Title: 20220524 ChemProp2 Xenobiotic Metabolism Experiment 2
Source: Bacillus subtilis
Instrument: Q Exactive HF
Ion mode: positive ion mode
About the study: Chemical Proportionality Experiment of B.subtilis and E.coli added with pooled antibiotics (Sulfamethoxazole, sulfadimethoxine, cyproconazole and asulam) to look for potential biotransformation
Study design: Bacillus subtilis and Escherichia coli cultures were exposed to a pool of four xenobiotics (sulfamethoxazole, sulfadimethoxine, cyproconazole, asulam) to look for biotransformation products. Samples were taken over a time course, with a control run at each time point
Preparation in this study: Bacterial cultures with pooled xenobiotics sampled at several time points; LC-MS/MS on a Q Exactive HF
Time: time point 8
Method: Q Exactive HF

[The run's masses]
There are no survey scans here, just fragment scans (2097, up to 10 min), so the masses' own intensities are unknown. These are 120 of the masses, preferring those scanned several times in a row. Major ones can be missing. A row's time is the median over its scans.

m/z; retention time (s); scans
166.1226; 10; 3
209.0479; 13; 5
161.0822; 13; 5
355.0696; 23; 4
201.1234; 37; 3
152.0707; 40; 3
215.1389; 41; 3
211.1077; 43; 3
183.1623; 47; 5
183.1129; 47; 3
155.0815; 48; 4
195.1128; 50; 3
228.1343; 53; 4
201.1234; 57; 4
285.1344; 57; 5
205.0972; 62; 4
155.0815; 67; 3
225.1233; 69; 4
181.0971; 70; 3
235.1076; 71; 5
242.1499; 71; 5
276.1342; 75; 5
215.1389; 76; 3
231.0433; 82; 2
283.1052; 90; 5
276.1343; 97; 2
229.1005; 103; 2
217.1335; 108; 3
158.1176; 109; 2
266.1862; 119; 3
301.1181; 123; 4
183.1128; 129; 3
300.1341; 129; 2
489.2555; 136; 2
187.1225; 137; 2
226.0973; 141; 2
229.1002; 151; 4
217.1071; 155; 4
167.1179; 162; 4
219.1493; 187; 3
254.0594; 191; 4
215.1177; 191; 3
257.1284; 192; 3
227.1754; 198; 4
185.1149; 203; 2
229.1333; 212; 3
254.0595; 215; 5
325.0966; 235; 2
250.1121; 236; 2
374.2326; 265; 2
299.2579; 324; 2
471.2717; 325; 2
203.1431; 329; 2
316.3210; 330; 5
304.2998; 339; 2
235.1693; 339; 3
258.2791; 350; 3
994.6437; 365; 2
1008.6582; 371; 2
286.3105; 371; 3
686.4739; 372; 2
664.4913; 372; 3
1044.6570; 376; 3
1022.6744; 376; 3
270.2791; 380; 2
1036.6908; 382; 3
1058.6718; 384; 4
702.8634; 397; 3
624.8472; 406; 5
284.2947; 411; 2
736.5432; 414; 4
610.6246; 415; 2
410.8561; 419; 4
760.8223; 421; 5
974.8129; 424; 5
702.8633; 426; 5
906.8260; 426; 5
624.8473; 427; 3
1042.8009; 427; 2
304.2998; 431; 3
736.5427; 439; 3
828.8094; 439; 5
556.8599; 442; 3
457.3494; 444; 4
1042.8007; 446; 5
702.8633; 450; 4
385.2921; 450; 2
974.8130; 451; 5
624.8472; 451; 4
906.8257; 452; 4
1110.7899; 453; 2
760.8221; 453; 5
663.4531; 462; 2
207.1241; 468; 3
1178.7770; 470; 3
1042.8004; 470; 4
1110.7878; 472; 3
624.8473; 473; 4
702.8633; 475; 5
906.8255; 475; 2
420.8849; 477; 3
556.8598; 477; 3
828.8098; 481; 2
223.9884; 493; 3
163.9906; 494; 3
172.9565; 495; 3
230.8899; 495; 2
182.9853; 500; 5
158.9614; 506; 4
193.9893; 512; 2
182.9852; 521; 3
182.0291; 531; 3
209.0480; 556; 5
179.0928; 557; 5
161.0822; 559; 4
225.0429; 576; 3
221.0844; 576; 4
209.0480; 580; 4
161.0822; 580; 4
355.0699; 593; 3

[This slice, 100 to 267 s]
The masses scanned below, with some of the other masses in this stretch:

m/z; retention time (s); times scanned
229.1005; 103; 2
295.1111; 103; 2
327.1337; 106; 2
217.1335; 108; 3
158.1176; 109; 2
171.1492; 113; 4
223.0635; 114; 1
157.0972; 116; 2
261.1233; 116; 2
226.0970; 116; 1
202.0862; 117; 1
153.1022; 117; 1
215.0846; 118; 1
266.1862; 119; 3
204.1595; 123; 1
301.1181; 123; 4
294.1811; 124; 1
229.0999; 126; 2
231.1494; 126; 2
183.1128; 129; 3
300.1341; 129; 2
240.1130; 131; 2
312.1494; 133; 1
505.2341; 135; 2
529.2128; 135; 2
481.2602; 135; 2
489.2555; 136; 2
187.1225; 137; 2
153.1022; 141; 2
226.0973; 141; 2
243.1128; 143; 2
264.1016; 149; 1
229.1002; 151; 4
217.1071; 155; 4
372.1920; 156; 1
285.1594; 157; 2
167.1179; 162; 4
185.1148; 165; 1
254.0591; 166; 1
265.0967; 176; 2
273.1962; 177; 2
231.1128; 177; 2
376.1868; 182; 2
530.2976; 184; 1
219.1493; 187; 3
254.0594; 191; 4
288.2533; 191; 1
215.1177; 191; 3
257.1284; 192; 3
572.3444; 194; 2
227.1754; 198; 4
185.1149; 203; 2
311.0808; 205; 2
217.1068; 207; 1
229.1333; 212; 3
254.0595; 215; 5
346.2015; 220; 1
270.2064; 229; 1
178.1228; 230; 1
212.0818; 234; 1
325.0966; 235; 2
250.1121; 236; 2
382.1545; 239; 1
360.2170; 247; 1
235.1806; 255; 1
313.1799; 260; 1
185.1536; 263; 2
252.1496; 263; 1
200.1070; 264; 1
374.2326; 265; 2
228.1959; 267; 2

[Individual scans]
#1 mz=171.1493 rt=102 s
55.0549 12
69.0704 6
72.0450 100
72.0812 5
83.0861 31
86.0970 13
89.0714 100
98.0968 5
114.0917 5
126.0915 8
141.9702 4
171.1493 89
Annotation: Likely formula C9H18N2O ([M+H]+, ion C9H19N2O+).
Structure candidates for C9H18N2O [M+H]+, most likely first:
  38% 3-Cyclohexyl-1,1-dimethylurea, CN(C)C(=O)NC1CCCCC1
  62% not listed
Peak assignments:
  m/z 55.0549 C4H7+ (loss of C5H12N2O)
  m/z 69.0704 C5H9+ (loss of C4H10N2O)
  m/z 72.0450 C3H6NO+ (loss of C6H13N)
  m/z 72.0812 C4H10N+ (loss of C5H9NO)
  m/z 83.0861 C6H11+ (loss of C3H8N2O)
  m/z 86.0970 C5H12N+ (loss of C4H7NO)
  m/z 89.0714 C3H9N2O+ (loss of C6H10)
  m/z 98.0968 C6H12N+ (loss of C3H7NO)
  m/z 114.0917 C6H12NO+ (loss of C3H7N)
  m/z 126.0915 C7H12NO+ (loss of C2H7N)
  m/z 171.1493 C9H19N2O+ (precursor)

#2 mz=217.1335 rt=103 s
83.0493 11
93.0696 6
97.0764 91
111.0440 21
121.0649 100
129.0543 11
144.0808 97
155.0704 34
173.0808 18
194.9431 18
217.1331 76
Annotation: Composition C13H17N2O+; not identified further.
Peak assignments:
  m/z 83.0493 C5H7O+ (loss of C8H10N2)
  m/z 93.0696 C7H9+ (loss of C6H8N2O)
  m/z 97.0764 C5H9N2+ (loss of C8H8O)
  m/z 121.0649 C8H9O+ (loss of C5H8N2)
  m/z 144.0808 C10H10N+ (loss of C3H7NO)
  m/z 217.1331 C13H17N2O+ (precursor)

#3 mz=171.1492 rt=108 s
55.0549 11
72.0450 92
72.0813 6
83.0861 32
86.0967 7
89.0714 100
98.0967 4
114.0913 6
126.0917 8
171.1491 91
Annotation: Likely formula C9H18N2O ([M+H]+, ion C9H19N2O+).
Structure candidates for C9H18N2O [M+H]+, most likely first:
  38% 3-Cyclohexyl-1,1-dimethylurea, CN(C)C(=O)NC1CCCCC1
  62% not listed
Peak assignments:
  m/z 55.0549 C4H7+ (loss of C5H12N2O)
  m/z 72.0450 C3H6NO+ (loss of C6H13N)
  m/z 72.0813 C4H10N+ (loss of C5H9NO)
  m/z 83.0861 C6H11+ (loss of C3H8N2O)
  m/z 86.0967 C5H12N+ (loss of C4H7NO)
  m/z 89.0714 C3H9N2O+ (loss of C6H10)
  m/z 98.0967 C6H12N+ (loss of C3H7NO)
  m/z 114.0913 C6H12NO+ (loss of C3H7N)
  m/z 126.0917 C7H12NO+ (loss of C2H7N)
  m/z 171.1491 C9H19N2O+ (precursor)

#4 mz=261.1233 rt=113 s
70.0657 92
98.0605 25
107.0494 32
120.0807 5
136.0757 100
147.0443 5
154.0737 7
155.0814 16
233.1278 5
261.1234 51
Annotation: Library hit: cyclo(tyrosyl-prolyl); C14H16N2O3; [M+H]+; C1CCC2C(O)=NC(Cc3ccc(O)cc3)C(=O)N12. Stereochemistry is not determined. Class: Organic acids and derivatives > Carboxylic acids and derivatives.
Peak assignments:
  m/z 70.0657 C4H8N+ pyrrolinium (proline/pyrrolidine immonium)
  m/z 98.0605 C5H8NO+ (loss of C9H9NO2)
  m/z 107.0494 C7H7O+ hydroxybenzyl
  m/z 136.0757 C8H10NO+ tyrosine immonium
  m/z 147.0443 C9H7O2+ (loss of C5H10N2O)
  m/z 155.0814 C7H11N2O2+ (loss of C7H6O)
  m/z 233.1278 C13H17N2O2+ (loss of CO)
  m/z 261.1234 C14H17N2O3+ (precursor)

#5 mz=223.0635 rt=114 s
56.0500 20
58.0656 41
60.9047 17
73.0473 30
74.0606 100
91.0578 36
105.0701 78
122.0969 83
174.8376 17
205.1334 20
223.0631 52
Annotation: Low-mass fragments fit 122.0969 C8H12N+, 105.0701 C8H9+, 58.0656 C3H8N+.

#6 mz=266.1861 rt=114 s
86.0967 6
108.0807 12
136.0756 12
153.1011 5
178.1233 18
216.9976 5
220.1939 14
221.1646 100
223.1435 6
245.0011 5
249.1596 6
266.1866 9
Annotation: Best ion formula, uncertain: C14H24N3O2+.
Peak assignments:
  m/z 86.0967 C5H12N+ (loss of C9H12N2O2)
  m/z 108.0807 C7H10N+ (loss of C7H14N2O2)
  m/z 136.0756 C8H10NO+ (loss of C6H14N2O)
  m/z 178.1233 C11H16NO+ (loss of C3H8N2O)
  m/z 221.1646 C13H21N2O+ (loss of CH3NO)
  m/z 223.1435 C12H19N2O2+ (loss of C2H5N)
  m/z 249.1596 C14H21N2O2+ (loss of NH3)
  m/z 266.1866 C14H24N3O2+ (precursor)

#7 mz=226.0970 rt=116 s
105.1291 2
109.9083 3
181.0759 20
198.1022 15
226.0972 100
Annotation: Likely formula C13H11N3O ([M+H]+, ion C13H12N3O+).
Peak assignments:
  m/z 181.0759 C12H9N2+ (loss of CH3NO)
  m/z 198.1022 C12H12N3+ (loss of CO)
  m/z 226.0972 C13H12N3O+ (precursor)

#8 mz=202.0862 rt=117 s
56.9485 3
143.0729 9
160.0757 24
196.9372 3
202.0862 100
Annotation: Best ion formula, uncertain: C12H12NO2+.
Structure candidates for C12H11NO2 [M+H]+, most likely first:
  12% quinolin-4-ylmethyl acetate, CC(=O)OCc1ccnc2ccccc12
  88% not listed
Peak assignments:
  m/z 143.0729 C10H9N+•
  m/z 160.0757 C10H10NO+ (loss of C2H2O)
  m/z 202.0862 C12H12NO2+ (precursor)

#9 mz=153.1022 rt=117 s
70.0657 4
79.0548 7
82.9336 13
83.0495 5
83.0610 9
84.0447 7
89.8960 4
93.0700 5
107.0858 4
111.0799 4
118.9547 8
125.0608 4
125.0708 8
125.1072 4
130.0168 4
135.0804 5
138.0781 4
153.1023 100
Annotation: Likely formula C8H12N2O ([M+H]+, ion C8H13N2O+).
Structure candidates for C8H12N2O [M+H]+, most likely first:
  27% 2-Isopropyl-6-methyl-pyrimidin-4-ol, Cc1cc(O)nc(C(C)C)n1
  73% not listed
Peak assignments:
  m/z 70.0657 C4H8N+ (loss of C4H5NO)
  m/z 79.0548 C6H7+ (loss of C2H6N2O)
  m/z 83.0495 C5H7O+ (loss of C3H6N2)
  m/z 83.0610 C4H7N2+ (loss of C4H6O)
  m/z 84.0447 C4H6NO+ (loss of C4H7N)
  m/z 93.0700 C7H9+ (loss of CH4N2O)
  m/z 111.0799 C7H11O+ (loss of CH2N2)
  m/z 125.0708 C6H9N2O+ (loss of C2H4)
  m/z 125.1072 C7H13N2+ (loss of CO)
  m/z 138.0781 C7H10N2O+•
  m/z 153.1023 C8H13N2O+ (precursor)

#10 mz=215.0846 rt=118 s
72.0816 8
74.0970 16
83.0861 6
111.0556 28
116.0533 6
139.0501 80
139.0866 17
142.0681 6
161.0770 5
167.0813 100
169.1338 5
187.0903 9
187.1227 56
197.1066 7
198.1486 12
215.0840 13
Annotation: Best ion formula, uncertain: C9H15N2O2S+.
Peak assignments:
  m/z 72.0816 C4H10N+ (loss of C5H5NO2S)
  m/z 74.0970 C4H12N+ (loss of C5H3NO2S)
  m/z 83.0861 C6H11+ (loss of C3H4N2O2S)
  m/z 111.0556 C5H7N2O+ (loss of C4H8OS)
  m/z 116.0533 C5H10NS+ (loss of C4H5NO2)
  m/z 139.0501 C6H7N2O2+ (loss of C3H8S)
  m/z 139.0866 C7H11N2O+ (loss of C2H4OS)
  m/z 142.0681 C7H12NS+ (loss of C2H3NO2)
  m/z 167.0813 C8H11N2O2+ (loss of CH4S)
  m/z 187.0903 C8H15N2OS+ (loss of CO)
  m/z 215.0840 C9H15N2O2S+ (precursor)

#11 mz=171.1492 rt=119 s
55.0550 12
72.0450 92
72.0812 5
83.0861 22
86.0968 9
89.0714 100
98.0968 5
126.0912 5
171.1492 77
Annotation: Likely formula C9H18N2O ([M+H]+, ion C9H19N2O+).
Structure candidates for C9H18N2O [M+H]+, most likely first:
  38% 3-Cyclohexyl-1,1-dimethylurea, CN(C)C(=O)NC1CCCCC1
  62% not listed
Peak assignments:
  m/z 55.0550 C4H7+ (loss of C5H12N2O)
  m/z 72.0450 C3H6NO+ (loss of C6H13N)
  m/z 72.0812 C4H10N+ (loss of C5H9NO)
  m/z 83.0861 C6H11+ (loss of C3H8N2O)
  m/z 86.0968 C5H12N+ (loss of C4H7NO)
  m/z 89.0714 C3H9N2O+ (loss of C6H10)
  m/z 98.0968 C6H12N+ (loss of C3H7NO)
  m/z 126.0912 C7H12NO+ (loss of C2H7N)
  m/z 171.1492 C9H19N2O+ (precursor)

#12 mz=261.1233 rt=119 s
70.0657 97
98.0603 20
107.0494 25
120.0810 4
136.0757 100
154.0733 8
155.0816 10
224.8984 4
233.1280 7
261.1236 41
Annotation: Neutral formula C14H16N2O3 ([M+H]+); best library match cyclo(tyrosyl-prolyl), SMILES O=C1C(Cc2ccc(O)cc2)N=C(O)C2CCCN12.
Peak assignments:
  m/z 70.0657 C4H8N+ pyrrolinium (proline/pyrrolidine immonium)
  m/z 98.0603 C5H8NO+ (loss of C9H9NO2)
  m/z 107.0494 C7H7O+ hydroxybenzyl
  m/z 136.0757 C8H10NO+ tyrosine immonium
  m/z 155.0816 C7H11N2O2+ (loss of C7H6O)
  m/z 233.1280 C13H17N2O2+ (loss of CO)
  m/z 261.1236 C14H17N2O3+ (precursor)

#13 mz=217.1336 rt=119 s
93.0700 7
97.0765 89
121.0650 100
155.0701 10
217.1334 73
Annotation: Composition C13H17N2O+; not identified further.
Peak assignments:
  m/z 93.0700 C7H9+ (loss of C6H8N2O)
  m/z 97.0765 C5H9N2+ (loss of C8H8O)
  m/z 121.0650 C8H9O+ (loss of C5H8N2)
  m/z 217.1334 C13H17N2O+ (precursor)

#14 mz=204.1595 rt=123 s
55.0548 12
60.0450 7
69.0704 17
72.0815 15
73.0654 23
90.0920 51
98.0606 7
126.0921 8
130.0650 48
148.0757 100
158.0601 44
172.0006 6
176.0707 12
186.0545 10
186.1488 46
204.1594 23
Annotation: Likely formula C10H21NO3 ([M+H]+, ion C10H22NO3+).

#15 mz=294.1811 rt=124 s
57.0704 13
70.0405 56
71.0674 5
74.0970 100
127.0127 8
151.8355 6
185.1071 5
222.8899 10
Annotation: Tentatively Cyclo(Tyr-Leu), CC(C)CC1NC(=O)C(Cc2ccc(O)cc2)NC1=O or a related isomer (C15H20N2O3, [M+NH4]+). Another ion of the same compound would help confirm this.
Peak assignments:
  m/z 57.0704 C4H9+
  m/z 74.0970 C4H12N+
  m/z 185.1071 C12H13N2+

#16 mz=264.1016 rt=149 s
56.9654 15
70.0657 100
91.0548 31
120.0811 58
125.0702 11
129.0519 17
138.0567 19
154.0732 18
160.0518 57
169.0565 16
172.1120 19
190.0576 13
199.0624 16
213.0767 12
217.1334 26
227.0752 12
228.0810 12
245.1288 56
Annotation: Losses from the precursor: 2 H2O to 228.0810. Low-mass fragments fit 120.0811 C8H10N+.

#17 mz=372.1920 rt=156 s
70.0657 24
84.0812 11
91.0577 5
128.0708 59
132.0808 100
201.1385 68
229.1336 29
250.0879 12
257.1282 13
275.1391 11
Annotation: Likely formula C20H25N3O4 ([M+H]+, ion C20H26N3O4+). Class: Carboxylic acids and derivatives.
Peak assignments:
  m/z 70.0657 C4H8N+
  m/z 84.0812 C5H10N+
  m/z 128.0708 C6H10NO2+
  m/z 132.0808 C9H10N+
  m/z 201.1385 C13H17N2+ (loss of C7H9NO4)
  m/z 229.1336 C14H17N2O+ (loss of C6H9NO3)
  m/z 257.1282 C15H17N2O2+ (loss of C5H9NO2)
  m/z 275.1391 C15H19N2O3+ (loss of C5H7NO)

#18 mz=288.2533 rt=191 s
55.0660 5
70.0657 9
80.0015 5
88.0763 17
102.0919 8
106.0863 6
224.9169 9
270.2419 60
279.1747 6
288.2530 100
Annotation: Composition C16H34NO3+; not identified further.

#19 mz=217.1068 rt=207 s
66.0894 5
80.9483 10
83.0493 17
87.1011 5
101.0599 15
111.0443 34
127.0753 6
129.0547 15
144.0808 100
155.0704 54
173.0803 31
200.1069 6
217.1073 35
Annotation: Best ion formula, uncertain: C10H17O5+.
Peak assignments:
  m/z 83.0493 C5H7O+ (loss of C5H10O4)
  m/z 101.0599 C5H9O2+ (loss of C5H8O3)
  m/z 111.0443 C6H7O2+ (loss of C4H10O3)
  m/z 127.0753 C7H11O2+ (loss of C3H6O3)
  m/z 129.0547 C6H9O3+ (loss of C4H8O2)
  m/z 155.0704 C8H11O3+ (loss of C2H6O2)
  m/z 173.0803 C8H13O4+ (loss of C2H4O)
  m/z 217.1073 C10H17O5+ (precursor)

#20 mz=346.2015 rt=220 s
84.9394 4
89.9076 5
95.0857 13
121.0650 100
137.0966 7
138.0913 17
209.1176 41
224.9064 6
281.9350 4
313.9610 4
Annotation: Composition C20H28NO4+; not identified further.
Peak assignments:
  m/z 95.0857 C7H11+
  m/z 121.0650 C8H9O+
  m/z 137.0966 C9H13O+
  m/z 138.0913 C8H12NO+
  m/z 209.1176 C12H17O3+ (loss of C8H11NO)

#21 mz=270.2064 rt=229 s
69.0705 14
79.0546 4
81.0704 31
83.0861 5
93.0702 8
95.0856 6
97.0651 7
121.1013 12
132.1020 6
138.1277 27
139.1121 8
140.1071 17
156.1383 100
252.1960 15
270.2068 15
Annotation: Composition C15H28NO3+; not identified further.
Peak assignments:
  m/z 69.0705 C5H9+
  m/z 79.0546 C6H7+ (loss of C9H21NO3)
  m/z 81.0704 C6H9+ (loss of C9H19NO3)
  m/z 83.0861 C6H11+ (loss of C9H17NO3)
  m/z 93.0702 C7H9+ (loss of C8H19NO3)
  m/z 95.0856 C7H11+ (loss of C8H17NO3)
  m/z 97.0651 C6H9O+ (loss of C9H19NO2)
  m/z 121.1013 C9H13+ (loss of C6H15NO3)
  m/z 132.1020 C6H14NO2+ (loss of C9H14O)
  m/z 138.1277 C9H16N+ (loss of C6H12O3)
  m/z 139.1121 C9H15O+ (loss of C6H13NO2)
  m/z 140.1071 C8H14NO+ (loss of C7H14O2)
  m/z 156.1383 C9H18NO+ (loss of C6H10O2)
  m/z 252.1960 C15H26NO2+ (loss of H2O)
  m/z 270.2068 C15H28NO3+ (precursor)

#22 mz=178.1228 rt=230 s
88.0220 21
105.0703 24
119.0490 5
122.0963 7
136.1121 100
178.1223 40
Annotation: Likely formula C11H15NO ([M+H]+, ion C11H16NO+). Class: Benzene and substituted derivatives.
Peak assignments:
  m/z 105.0703 C8H9+ (loss of C3H7NO)
  m/z 119.0490 C8H7O+ (loss of C3H9N)
  m/z 122.0963 C8H12N+ (loss of C3H4O)
  m/z 136.1121 C9H14N+ (loss of C2H2O)
  m/z 178.1223 C11H16NO+ (precursor)

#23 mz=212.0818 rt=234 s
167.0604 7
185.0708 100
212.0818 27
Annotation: Likely formula C12H9N3O ([M+H]+, ion C12H10N3O+).
Structure candidates for C12H9N3O [M+H]+, most likely first:
  25% 9H-Pyrido[3,4-b]indole-1-carboxamide, NC(=O)c1nccc2c1[nH]c1ccccc12
  12% 9H-pyrido[3,4-b]indole-3-carboxamide, NC(=O)c1cc2c(cn1)[nH]c1ccccc12
  63% not listed
Peak assignments:
  m/z 167.0604 C11H7N2+ (loss of CH3NO)
  m/z 185.0708 C11H9N2O+ (loss of HCN)
  m/z 212.0818 C12H10N3O+ (precursor)

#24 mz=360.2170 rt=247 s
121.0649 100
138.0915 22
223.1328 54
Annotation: Composition C21H30NO4+; not identified further.
Peak assignments:
  m/z 121.0649 C8H9O+
  m/z 138.0915 C8H12NO+
  m/z 223.1328 C13H19O3+ (loss of C8H11NO)

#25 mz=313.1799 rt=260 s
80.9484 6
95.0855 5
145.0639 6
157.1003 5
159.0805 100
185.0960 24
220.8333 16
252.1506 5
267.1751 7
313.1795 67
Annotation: Composition C20H25O3+; not identified further.
Peak assignments:
  m/z 95.0855 C7H11+
  m/z 145.0639 C10H9O+ (loss of C10H16O2)
  m/z 159.0805 C11H11O+ (loss of C9H14O2)
  m/z 185.0960 C13H13O+ (loss of C7H12O2)
  m/z 267.1751 C19H23O+ (loss of CH2O2)
  m/z 313.1795 C20H25O3+ (precursor)

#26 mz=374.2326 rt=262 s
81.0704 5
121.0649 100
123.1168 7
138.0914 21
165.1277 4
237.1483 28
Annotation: Composition C22H32NO4+; not identified further.
Peak assignments:
  m/z 81.0704 C6H9+
  m/z 121.0649 C8H9O+
  m/z 123.1168 C9H15+
  m/z 138.0914 C8H12NO+
  m/z 165.1277 C11H17O+
  m/z 237.1483 C14H21O3+ (loss of C8H11NO)

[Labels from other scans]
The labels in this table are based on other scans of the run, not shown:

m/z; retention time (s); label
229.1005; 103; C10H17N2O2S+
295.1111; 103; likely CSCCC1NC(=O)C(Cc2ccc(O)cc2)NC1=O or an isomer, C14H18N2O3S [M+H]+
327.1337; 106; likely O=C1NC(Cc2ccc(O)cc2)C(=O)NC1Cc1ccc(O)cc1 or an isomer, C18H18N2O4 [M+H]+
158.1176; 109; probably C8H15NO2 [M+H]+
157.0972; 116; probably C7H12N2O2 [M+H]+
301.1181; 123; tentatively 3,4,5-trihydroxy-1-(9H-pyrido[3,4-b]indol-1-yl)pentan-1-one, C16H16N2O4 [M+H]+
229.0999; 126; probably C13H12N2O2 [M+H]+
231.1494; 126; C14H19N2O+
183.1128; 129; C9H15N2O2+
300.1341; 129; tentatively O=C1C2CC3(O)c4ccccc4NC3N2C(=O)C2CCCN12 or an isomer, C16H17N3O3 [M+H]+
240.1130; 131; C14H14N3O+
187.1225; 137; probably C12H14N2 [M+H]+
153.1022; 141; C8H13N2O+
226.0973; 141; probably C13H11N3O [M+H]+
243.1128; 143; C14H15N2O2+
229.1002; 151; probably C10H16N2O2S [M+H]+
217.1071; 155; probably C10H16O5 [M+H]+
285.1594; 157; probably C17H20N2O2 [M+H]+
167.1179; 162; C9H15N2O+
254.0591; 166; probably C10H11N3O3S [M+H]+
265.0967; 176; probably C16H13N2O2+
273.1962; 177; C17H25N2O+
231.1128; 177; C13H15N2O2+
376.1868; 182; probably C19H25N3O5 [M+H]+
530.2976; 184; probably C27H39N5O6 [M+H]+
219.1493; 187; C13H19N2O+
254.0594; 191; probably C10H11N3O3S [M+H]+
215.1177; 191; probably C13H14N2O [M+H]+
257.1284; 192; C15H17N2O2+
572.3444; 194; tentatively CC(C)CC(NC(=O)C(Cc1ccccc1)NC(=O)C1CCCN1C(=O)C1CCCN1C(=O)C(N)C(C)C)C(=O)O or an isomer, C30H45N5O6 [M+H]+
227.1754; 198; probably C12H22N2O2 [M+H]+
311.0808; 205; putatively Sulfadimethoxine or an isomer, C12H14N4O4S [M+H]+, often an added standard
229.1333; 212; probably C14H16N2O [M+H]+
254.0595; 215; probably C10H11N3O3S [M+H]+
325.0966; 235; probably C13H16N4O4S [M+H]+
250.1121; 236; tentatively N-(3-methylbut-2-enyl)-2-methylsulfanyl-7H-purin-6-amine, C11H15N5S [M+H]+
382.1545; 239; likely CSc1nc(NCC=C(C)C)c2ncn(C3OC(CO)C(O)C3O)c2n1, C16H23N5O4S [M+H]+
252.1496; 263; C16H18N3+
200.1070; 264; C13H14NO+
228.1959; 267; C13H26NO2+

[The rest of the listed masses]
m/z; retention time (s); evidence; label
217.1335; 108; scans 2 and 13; C13H17N2O+
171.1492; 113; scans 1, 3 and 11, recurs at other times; probably C9H18N2O [M+H]+ (perhaps background, or a peak's tail)
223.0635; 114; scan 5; not assigned
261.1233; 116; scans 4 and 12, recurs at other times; putatively cyclo(tyrosyl-prolyl), C14H16N2O3 [M+H]+ (perhaps background, or a peak's tail)
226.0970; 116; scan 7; probably C13H11N3O [M+H]+
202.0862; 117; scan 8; tentatively C12H12NO2+
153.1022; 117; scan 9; probably C8H12N2O [M+H]+
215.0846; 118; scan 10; tentatively C9H15N2O2S+
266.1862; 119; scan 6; tentatively C14H24N3O2+
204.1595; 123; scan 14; probably C10H21NO3 [M+H]+
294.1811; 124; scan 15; tentatively Cyclo(Tyr-Leu) or an isomer, C15H20N2O3 [M+NH4]+
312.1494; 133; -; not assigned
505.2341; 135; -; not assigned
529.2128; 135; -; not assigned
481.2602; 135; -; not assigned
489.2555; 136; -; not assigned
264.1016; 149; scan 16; not assigned
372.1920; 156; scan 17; probably C20H25N3O4 [M+H]+
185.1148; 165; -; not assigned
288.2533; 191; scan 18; probably C16H34NO3+
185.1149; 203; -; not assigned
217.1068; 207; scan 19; tentatively C10H17O5+
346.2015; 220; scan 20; C20H28NO4+
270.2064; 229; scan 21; C15H28NO3+
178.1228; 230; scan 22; probably C11H15NO [M+H]+
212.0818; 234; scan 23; probably C12H9N3O [M+H]+
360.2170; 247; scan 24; C21H30NO4+
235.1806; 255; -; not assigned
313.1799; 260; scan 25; C20H25O3+
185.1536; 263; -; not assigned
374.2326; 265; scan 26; C22H32NO4+